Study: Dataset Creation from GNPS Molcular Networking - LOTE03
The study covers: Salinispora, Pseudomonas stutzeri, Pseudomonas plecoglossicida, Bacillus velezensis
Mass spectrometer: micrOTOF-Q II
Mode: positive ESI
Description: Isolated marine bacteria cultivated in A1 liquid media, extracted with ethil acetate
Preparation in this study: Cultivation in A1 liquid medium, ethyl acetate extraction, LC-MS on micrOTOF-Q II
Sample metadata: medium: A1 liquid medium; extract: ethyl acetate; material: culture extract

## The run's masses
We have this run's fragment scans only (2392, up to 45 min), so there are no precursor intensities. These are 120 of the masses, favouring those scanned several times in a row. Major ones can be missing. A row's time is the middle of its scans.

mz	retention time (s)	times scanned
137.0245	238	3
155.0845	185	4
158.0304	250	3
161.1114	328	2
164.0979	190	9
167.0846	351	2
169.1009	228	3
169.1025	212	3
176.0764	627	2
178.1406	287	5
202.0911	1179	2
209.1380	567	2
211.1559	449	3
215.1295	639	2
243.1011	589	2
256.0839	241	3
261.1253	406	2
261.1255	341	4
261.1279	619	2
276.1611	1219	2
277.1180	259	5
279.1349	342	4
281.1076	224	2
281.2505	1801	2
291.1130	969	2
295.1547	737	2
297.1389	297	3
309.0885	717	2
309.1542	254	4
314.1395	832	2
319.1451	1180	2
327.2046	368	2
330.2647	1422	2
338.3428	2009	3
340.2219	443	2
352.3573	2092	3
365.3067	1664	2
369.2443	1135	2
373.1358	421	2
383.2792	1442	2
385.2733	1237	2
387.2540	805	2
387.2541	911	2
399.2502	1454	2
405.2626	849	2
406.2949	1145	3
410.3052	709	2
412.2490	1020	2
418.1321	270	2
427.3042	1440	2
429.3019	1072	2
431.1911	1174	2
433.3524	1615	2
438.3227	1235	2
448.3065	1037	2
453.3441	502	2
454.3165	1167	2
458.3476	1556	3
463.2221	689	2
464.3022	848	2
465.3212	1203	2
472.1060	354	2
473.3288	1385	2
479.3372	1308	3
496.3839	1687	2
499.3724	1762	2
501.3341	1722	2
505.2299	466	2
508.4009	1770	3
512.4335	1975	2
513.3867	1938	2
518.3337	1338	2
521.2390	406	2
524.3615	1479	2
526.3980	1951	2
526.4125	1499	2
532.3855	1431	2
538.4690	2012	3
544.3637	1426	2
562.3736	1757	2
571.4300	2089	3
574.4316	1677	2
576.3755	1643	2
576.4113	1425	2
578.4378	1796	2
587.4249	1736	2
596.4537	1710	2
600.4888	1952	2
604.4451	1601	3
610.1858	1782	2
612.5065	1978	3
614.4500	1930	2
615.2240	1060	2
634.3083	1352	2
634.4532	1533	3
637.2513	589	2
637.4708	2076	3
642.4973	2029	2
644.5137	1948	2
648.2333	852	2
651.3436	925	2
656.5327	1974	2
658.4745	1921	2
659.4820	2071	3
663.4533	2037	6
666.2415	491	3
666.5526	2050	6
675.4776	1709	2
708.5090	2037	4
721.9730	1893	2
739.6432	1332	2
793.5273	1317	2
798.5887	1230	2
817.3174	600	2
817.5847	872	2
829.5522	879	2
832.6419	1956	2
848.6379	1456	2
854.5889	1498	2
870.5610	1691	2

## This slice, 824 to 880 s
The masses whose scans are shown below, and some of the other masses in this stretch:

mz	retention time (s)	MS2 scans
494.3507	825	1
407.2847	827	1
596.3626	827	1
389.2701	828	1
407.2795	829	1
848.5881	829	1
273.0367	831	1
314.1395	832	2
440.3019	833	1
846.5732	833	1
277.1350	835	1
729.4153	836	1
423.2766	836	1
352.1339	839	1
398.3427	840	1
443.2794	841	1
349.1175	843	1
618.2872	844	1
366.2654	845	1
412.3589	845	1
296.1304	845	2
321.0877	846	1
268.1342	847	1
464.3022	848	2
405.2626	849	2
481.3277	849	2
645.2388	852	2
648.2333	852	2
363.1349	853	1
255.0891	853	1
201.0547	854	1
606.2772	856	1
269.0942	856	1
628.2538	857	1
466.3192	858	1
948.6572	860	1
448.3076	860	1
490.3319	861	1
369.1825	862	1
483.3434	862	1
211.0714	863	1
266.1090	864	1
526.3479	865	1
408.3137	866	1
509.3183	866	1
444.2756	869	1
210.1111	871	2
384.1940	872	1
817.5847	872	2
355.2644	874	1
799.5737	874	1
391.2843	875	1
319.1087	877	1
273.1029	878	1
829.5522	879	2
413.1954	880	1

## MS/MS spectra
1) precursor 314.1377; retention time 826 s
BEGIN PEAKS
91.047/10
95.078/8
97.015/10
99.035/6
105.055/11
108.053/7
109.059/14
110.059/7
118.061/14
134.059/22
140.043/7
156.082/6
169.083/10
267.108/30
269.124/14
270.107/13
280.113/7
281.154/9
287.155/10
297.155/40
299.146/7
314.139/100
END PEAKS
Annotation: Low-mass fragments fit 156.082 C11H10N+, 105.055 C4H9O3+. No confident formula. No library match.

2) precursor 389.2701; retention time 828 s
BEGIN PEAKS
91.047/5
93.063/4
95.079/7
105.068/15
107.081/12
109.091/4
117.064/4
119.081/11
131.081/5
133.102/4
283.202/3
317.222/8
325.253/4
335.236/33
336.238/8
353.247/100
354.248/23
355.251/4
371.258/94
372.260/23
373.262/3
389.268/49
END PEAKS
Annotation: C24H37O4+; most likely C24H36O4 as [M+H]+. No structure assigned. Estimated probability 0.79.
Peak formulas, by exact mass:
m/z 325.253 C23H33O+ (CH2O2 + H2O lost)
m/z 335.236 C24H31O+ (3 H2O lost)
m/z 353.247 C24H33O2+ (2 H2O lost)
m/z 371.258 C24H35O3+ (H2O lost)
m/z 389.268 C24H37O4+ precursor

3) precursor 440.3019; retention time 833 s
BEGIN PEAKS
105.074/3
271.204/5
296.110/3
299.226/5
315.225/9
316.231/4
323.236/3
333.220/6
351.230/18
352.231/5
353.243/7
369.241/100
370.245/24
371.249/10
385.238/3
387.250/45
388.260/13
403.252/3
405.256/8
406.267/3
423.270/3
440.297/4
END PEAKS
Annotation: C24H42NO6+; most likely C24H38O6 as [M+NH4]+. No structure assigned. Estimated probability 0.83.
Peak formulas, by exact mass:
m/z 351.230 C24H31O2+
m/z 369.241 C24H33O3+
m/z 388.260 C24H36O4+•
m/z 440.297 C24H42NO6+ precursor

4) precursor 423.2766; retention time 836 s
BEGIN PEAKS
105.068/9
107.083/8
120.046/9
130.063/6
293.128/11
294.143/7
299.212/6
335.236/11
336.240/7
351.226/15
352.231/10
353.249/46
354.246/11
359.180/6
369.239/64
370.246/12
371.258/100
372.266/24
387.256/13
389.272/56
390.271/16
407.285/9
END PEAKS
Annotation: Elutes with scan 3, and together they fit one molecule, C24H38O6, as [M+NH4]+ there and [M+H]+ here. So this ion is probably C24H39O6+.

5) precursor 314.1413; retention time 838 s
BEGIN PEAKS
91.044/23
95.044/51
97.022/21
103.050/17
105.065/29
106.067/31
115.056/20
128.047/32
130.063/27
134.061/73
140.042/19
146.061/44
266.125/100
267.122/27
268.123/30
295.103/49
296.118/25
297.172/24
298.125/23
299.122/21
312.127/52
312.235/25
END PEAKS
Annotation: Low-mass fragments fit 105.065 C3H9N2O2+, 103.050 C3H7N2O2+. No confident formula. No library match.

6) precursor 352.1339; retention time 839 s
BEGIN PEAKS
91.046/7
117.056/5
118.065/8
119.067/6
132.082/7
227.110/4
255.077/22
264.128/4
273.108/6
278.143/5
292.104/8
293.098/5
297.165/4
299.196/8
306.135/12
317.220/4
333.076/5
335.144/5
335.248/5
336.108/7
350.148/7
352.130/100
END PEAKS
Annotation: Low-mass fragments fit 132.082 C9H10N+, 118.065 C8H8N+. No confident formula. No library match.

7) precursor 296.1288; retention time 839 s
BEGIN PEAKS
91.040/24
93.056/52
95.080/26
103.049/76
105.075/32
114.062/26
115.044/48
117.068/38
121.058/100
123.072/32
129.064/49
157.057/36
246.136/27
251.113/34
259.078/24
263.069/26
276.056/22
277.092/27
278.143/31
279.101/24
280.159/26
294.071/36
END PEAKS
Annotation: Precursor loses NH3 to 279.101. No confident formula. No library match.

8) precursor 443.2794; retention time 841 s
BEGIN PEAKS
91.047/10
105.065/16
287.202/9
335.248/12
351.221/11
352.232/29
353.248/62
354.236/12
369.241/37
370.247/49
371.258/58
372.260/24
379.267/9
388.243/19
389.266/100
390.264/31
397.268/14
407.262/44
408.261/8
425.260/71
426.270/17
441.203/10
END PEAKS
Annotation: Low-mass fragments fit 105.065 C3H9N2O2+. No confident formula. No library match.

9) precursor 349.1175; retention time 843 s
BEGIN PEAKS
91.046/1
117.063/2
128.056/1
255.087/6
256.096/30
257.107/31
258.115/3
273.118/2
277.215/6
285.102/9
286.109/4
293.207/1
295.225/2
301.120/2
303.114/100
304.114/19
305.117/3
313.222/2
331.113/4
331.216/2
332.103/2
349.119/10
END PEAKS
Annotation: C20H17N2O4+; most likely C20H16N2O4 as [M+H]+. No structure assigned. Estimated probability 0.97.
Possible structures for C20H16N2O4 [M+H]+ (probability):
O=C(O)C=CC=Cc1ccnc(-c2cc(C=CC=CC(=O)O)ccn2)c1, p=0.10
O=C(O)Cc1c(-c2[nH]c3ccccc3c2CC(=O)O)[nH]c2ccccc12 (in silico), p=0.09
2,3-bis(1H-indol-3-yl)butanedioic acid, O=C(O)C(c1c[nH]c2ccccc12)C(C(=O)O)c1c[nH]c2ccccc12, p=0.04
other, p=0.77
Peak formulas, by exact mass:
m/z 256.096 C15H14NO3+ (C5H3NO lost)
m/z 257.107 C18H13N2+ (C2H4O4 lost)
m/z 285.102 C19H13N2O+ (CH2O2 + H2O lost)
m/z 303.114 C19H15N2O2+ (CH2O2 lost)
m/z 349.119 C20H17N2O4+ precursor

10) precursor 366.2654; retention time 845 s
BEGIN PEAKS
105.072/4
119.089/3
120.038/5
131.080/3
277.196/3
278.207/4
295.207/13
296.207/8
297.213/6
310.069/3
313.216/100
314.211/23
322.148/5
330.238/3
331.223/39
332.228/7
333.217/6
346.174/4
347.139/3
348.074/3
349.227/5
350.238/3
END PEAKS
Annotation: The ion is C21H36NO4+. Estimated probability 0.98.
Peak formulas, by exact mass:
m/z 295.207 C21H27O+
m/z 313.216 C21H29O2+ (2 H2O + NH3 lost)
m/z 314.211 C20H28NO2+

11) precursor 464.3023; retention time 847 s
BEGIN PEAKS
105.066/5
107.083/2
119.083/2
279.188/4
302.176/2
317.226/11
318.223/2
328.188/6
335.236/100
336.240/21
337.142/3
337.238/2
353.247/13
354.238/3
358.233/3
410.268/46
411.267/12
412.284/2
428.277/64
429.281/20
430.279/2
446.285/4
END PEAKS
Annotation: C26H42NO6+; most likely C26H41NO6 as [M+H]+. No structure assigned. Estimated probability 0.91.
Possible structures for C26H41NO6 [M+H]+ (probability):
7-oxo-glycodeoxycholate, CC(CCC(=O)NCC(=O)O)C1CCC2C3C(=O)CC4CC(O)CCC4(C)C3CC(O)C12C, p=0.26
other, p=0.74
Peak formulas, by exact mass:
m/z 317.226 C24H29+
m/z 335.236 C24H31O+
m/z 353.247 C24H33O2+
m/z 410.268 C26H36NO3+ (3 H2O lost)
m/z 428.277 C26H38NO4+ (2 H2O lost)

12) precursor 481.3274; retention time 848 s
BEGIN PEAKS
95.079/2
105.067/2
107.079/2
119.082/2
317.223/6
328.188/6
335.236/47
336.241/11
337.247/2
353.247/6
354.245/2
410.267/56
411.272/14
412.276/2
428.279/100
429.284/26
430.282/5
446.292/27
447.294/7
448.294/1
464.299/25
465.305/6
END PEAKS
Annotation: Appears at about the same time as scan 11, and the two masses fit one molecule, C26H41NO6, as [M+H]+ there and [M+NH4]+ here. The ion is then C26H45N2O6+.
Possible structures for C26H41NO6 [M+NH4]+ (probability):
7-oxo-glycodeoxycholate, CC(CCC(=O)NCC(=O)O)C1CCC2C3C(=O)CC4CC(O)CCC4(C)C3CC(O)C12C, p=0.24
other, p=0.76
Peak formulas, by exact mass:
m/z 317.223 C19H29N2O2+ (C7H16O4 lost)
m/z 335.236 C24H31O+
m/z 353.247 C24H33O2+
m/z 428.279 C26H38NO4+ (2 H2O + NH3 lost)
m/z 446.292 C26H40NO5+ (H2O + NH3 lost)
m/z 464.299 C26H42NO6+ (NH3 lost)

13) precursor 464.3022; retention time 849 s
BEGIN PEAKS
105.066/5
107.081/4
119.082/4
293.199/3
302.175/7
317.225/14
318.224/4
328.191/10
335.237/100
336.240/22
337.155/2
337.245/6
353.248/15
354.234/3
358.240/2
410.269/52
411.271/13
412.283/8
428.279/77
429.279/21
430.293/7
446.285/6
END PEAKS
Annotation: C26H42NO6+; most likely C26H41NO6 as [M+H]+. No structure assigned. Estimated probability 0.92. Likely class: Steroids and steroid derivatives.
Possible structures for C26H41NO6 [M+H]+ (probability):
7-oxo-glycodeoxycholate, CC(CCC(=O)NCC(=O)O)C1CCC2C3C(=O)CC4CC(O)CCC4(C)C3CC(O)C12C, p=0.26
other, p=0.74
Peak formulas, by exact mass:
m/z 302.175 C18H24NO3+ (C8H18O3 lost)
m/z 318.224 C23H28N+
m/z 335.237 C24H31O+
m/z 353.248 C24H33O2+
m/z 410.269 C26H36NO3+ (3 H2O lost)
m/z 428.279 C26H38NO4+ (2 H2O lost)

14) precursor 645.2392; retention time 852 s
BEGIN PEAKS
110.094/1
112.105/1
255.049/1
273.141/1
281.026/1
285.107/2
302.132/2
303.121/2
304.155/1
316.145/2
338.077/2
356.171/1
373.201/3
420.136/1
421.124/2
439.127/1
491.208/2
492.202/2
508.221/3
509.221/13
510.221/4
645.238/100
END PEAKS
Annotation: No confident formula. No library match.

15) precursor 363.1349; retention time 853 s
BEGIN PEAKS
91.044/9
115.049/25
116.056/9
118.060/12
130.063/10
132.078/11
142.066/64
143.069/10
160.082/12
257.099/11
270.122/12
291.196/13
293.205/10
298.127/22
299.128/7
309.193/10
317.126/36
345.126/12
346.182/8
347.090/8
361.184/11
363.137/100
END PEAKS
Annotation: Low-mass fragments fit 142.066 C10H8N+. No confident formula. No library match.

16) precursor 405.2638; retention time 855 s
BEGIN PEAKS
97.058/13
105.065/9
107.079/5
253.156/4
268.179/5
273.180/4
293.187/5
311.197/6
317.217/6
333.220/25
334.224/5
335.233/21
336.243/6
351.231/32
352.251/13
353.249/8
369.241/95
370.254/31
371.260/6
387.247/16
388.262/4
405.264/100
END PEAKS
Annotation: C24H37O5+; most likely C24H36O5 as [M+H]+. No structure assigned. Estimated probability 0.82. Likely class: Steroids and steroid derivatives.
Possible structures for C24H36O5 [M+H]+ (probability):
2beta,3beta-Dihydroxy-6-oxo-5alpha-chol-7-en-24-oic acid, CC(CCC(=O)O)C1CCC2C3=CC(=O)C4CC(O)C(O)CC4(C)C3CCC21C, p=0.18
3alpha,12alpha-Dihydroxy-6-oxo-5beta-chol-7-en-24-oic Acid, CC(CCC(=O)O)C1CCC2C3=CC(=O)C4CC(O)CCC4(C)C3CC(O)C21C, p=0.08
7alpha,12alpha-dihydroxy-3-oxochol-4-en-24-oate, CC(CCC(=O)O)C1CCC2C3C(O)CC4=CC(=O)CCC4(C)C3CC(O)C12C, p=0.04
other, p=0.70
Peak formulas, by exact mass:
m/z 333.220 C24H29O+
m/z 351.231 C24H31O2+ (3 H2O lost)
m/z 369.241 C24H33O3+ (2 H2O lost)
m/z 405.264 C24H37O5+ precursor

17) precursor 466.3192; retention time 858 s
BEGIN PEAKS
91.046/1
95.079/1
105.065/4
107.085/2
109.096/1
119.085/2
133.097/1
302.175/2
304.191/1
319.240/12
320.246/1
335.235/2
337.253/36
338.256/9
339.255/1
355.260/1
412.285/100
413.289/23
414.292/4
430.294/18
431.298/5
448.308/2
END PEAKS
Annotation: Tentative: glycocholic acid (C26H43NO6, [M+H]+), C(CC(C)C1CCC2C3C(O)CC4CC(O)CCC4(C)C3CC(O)C12C)C(=O)NCC(=O)O, or a close isomer.
Peak formulas, by exact mass:
m/z 337.253 C24H33O+
m/z 412.285 C26H38NO3+ (3 H2O lost)
m/z 430.294 C26H40NO4+ (2 H2O lost)
m/z 448.308 C26H42NO5+ (H2O lost)

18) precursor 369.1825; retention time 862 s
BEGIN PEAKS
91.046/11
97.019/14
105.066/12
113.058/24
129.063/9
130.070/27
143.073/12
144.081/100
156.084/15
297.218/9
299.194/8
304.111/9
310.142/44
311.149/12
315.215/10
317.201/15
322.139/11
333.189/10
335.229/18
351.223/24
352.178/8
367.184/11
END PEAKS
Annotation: C21H25N2O4+; most likely C21H24N2O4 as [M+H]+. No structure assigned.

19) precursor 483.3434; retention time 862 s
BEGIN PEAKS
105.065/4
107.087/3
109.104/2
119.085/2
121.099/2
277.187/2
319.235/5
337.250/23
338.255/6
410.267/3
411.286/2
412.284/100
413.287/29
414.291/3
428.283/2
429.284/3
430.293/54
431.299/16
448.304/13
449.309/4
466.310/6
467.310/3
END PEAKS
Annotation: Appears at about the same time as scan 17, and the two masses fit one molecule, C26H43NO6, as [M+H]+ there and [M+NH4]+ here. glycocholic acid, CC(CCC(=O)NCC(=O)O)C1CCC2C3C(O)CC4CC(O)CCC4(C)C3CC(O)C12C or a close isomer (C26H43NO6, [M+NH4]+). Estimated probability 0.99.
Possible structures for C26H43NO6 [M+NH4]+ (probability):
glycocholic acid, CC(CCC(=O)NCC(=O)O)C1CCC2C3C(O)CC4CC(O)CCC4(C)C3CC(O)C12C, p=0.36
CC(CCC(=O)NCC(=O)O)C1CCC2C3(O)CCC4CC(O)CCC4(C)C3CC(O)C12C, p=0.15
glycohyocholic acid, CC(CCC(=O)NCC(=O)O)C1CCC2C3C(O)C(O)C4CC(O)CCC4(C)C3CCC12C, p=0.13
CC(CCC(=O)NCC(=O)O)C1CCC2C3CC(O)C4CC(O)CCC4(C)C3CC(O)C12C, p=0.12
other, p=0.24
Peak formulas, by exact mass:
m/z 337.250 C19H33N2O3+ (C7H14O3 lost)
m/z 412.284 C26H38NO3+
m/z 430.293 C26H40NO4+ (2 H2O + NH3 lost)
m/z 448.304 C26H42NO5+ (H2O + NH3 lost)

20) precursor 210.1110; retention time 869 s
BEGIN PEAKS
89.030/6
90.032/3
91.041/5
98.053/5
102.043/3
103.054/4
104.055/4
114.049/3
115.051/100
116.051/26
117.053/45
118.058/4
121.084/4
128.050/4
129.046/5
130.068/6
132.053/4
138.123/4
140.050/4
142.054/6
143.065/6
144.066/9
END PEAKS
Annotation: Best ion formula, uncertain: C9H17NNaO3+. Estimated probability 0.52.
Peak formulas, by exact mass:
m/z 103.054 C8H7+
m/z 144.066 C6H10NO3+ (C3H7Na lost)

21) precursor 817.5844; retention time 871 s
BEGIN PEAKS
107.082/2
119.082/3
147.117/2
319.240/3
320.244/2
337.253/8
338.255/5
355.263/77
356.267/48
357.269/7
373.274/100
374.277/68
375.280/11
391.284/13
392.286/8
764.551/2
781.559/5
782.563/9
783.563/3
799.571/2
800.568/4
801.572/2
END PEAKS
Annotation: The ion is C48H81O10+. Estimated probability 1.00. Likely class: Steroids and steroid derivatives.
Peak formulas, by exact mass:
m/z 337.253 C24H33O+
m/z 355.263 C24H35O2+
m/z 373.274 C24H37O3+
m/z 391.284 C24H39O4+
m/z 781.559 C48H77O8+ (2 H2O lost)

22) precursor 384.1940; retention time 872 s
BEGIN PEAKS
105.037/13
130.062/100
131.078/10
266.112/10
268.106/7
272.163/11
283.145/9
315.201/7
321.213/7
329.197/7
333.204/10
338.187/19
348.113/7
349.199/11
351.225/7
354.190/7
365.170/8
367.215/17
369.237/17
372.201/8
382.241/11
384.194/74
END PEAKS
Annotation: Precursor loses CH2O2 to 338.187. No confident formula. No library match.

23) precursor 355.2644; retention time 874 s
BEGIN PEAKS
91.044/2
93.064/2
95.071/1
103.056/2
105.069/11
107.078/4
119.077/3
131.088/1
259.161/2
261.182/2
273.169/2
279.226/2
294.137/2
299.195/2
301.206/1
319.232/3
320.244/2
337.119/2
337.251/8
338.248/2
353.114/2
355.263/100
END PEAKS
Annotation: Best ion formula, uncertain: C24H35O2+.

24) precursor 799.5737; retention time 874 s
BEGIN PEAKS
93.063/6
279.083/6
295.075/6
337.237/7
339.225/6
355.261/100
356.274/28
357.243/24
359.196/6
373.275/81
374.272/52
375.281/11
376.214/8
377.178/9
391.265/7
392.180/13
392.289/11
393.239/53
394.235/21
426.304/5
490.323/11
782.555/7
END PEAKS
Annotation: Best ion formula, uncertain: C48H79O9+. Another ion of the same compound would help confirm this.

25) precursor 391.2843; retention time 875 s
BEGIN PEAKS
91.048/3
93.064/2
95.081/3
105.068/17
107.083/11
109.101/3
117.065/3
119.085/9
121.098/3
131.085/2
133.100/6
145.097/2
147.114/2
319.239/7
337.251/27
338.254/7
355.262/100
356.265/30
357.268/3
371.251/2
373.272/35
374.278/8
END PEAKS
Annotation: Precursor loses H2O to 373.272, 2 H2O to 355.262, 3 H2O to 337.251. No confident formula. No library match.

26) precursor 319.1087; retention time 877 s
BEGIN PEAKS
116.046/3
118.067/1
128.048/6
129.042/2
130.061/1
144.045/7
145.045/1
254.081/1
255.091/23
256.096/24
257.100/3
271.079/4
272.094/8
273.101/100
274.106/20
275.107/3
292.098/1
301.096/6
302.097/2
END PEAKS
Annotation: C19H15N2O3+; most likely C19H14N2O3 as [M+H]+. No structure assigned. Estimated probability 0.82.
Peak formulas, by exact mass:
m/z 144.045 C9H6NO+ (C10H9NO2 lost)
m/z 255.091 C18H11N2+ (CH2O2 + H2O lost)
m/z 273.101 C18H13N2O+ (CH2O2 lost)
m/z 301.096 C19H13N2O2+ (H2O lost)

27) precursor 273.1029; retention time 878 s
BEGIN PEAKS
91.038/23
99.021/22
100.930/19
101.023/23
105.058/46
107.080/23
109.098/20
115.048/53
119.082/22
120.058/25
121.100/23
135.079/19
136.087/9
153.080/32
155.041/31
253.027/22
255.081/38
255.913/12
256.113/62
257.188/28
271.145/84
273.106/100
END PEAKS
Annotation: Low-mass fragments fit 91.038 C3H7O3+. No confident formula. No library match.

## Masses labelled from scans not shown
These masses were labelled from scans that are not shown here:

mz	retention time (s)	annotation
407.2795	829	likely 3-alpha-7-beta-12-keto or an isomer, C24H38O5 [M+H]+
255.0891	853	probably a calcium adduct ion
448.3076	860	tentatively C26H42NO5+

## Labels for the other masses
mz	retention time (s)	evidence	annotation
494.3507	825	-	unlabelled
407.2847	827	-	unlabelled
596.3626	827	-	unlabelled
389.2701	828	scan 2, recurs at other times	probably C24H36O4 [M+H]+ (perhaps background, or a peak's tail)
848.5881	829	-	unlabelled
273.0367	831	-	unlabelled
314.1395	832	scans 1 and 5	unlabelled
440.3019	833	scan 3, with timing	probably [M+NH4]+ of the molecule that gives 423.2766 (C24H38O6)
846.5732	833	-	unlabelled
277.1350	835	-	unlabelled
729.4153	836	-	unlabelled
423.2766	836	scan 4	probably C24H38O6 [M+H]+
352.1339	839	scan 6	unlabelled
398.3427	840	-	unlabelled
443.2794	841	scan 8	unlabelled
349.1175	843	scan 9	probably C20H16N2O4 [M+H]+
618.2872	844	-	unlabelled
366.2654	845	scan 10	C21H36NO4+
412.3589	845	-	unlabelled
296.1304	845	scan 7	unlabelled
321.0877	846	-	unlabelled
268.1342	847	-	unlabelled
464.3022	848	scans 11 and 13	probably C26H41NO6 [M+H]+
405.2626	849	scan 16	probably C24H36O5 [M+H]+
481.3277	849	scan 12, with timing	probably [M+NH4]+ of the molecule that gives 464.3022 (C26H41NO6)
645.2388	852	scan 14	unlabelled
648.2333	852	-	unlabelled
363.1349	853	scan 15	unlabelled
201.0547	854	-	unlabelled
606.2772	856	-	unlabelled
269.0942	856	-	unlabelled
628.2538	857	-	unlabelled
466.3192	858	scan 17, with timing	probably [M+H]+ of the molecule that gives 483.3434 (glycocholic acid or an isomer)
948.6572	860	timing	probably [2M+NH4]+ of the molecule that gives 483.3434 (glycocholic acid or an isomer)
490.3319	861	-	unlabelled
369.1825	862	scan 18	probably C21H24N2O4 [M+H]+
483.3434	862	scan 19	glycocholic acid or an isomer, C26H43NO6 [M+NH4]+
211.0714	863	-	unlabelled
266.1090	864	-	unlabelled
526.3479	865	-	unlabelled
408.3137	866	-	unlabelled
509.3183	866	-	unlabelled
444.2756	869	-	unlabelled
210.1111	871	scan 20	tentatively C9H17NNaO3+
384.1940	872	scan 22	unlabelled
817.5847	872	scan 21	C48H81O10+
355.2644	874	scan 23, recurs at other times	tentatively C24H35O2+ (perhaps background, or a peak's tail)
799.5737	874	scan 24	tentatively C48H79O9+
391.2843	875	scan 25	unlabelled
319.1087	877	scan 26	probably C19H14N2O3 [M+H]+
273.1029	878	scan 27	unlabelled
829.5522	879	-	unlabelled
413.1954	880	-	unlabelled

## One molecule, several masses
- At 836 s, 2 masses probably come from one molecule, C24H38O6: 423.2766 [M+H]+ and 440.3019 [M+NH4]+.
- At 848 s, 2 masses probably come from one molecule, C26H41NO6: 464.3022 [M+H]+ and 481.3277 [M+NH4]+.
- At 862 s, 3 masses probably come from one molecule, glycocholic acid or an isomer (C26H43NO6): 483.3434 [M+NH4]+, 466.3192 [M+H]+ and 948.6572 [2M+NH4]+.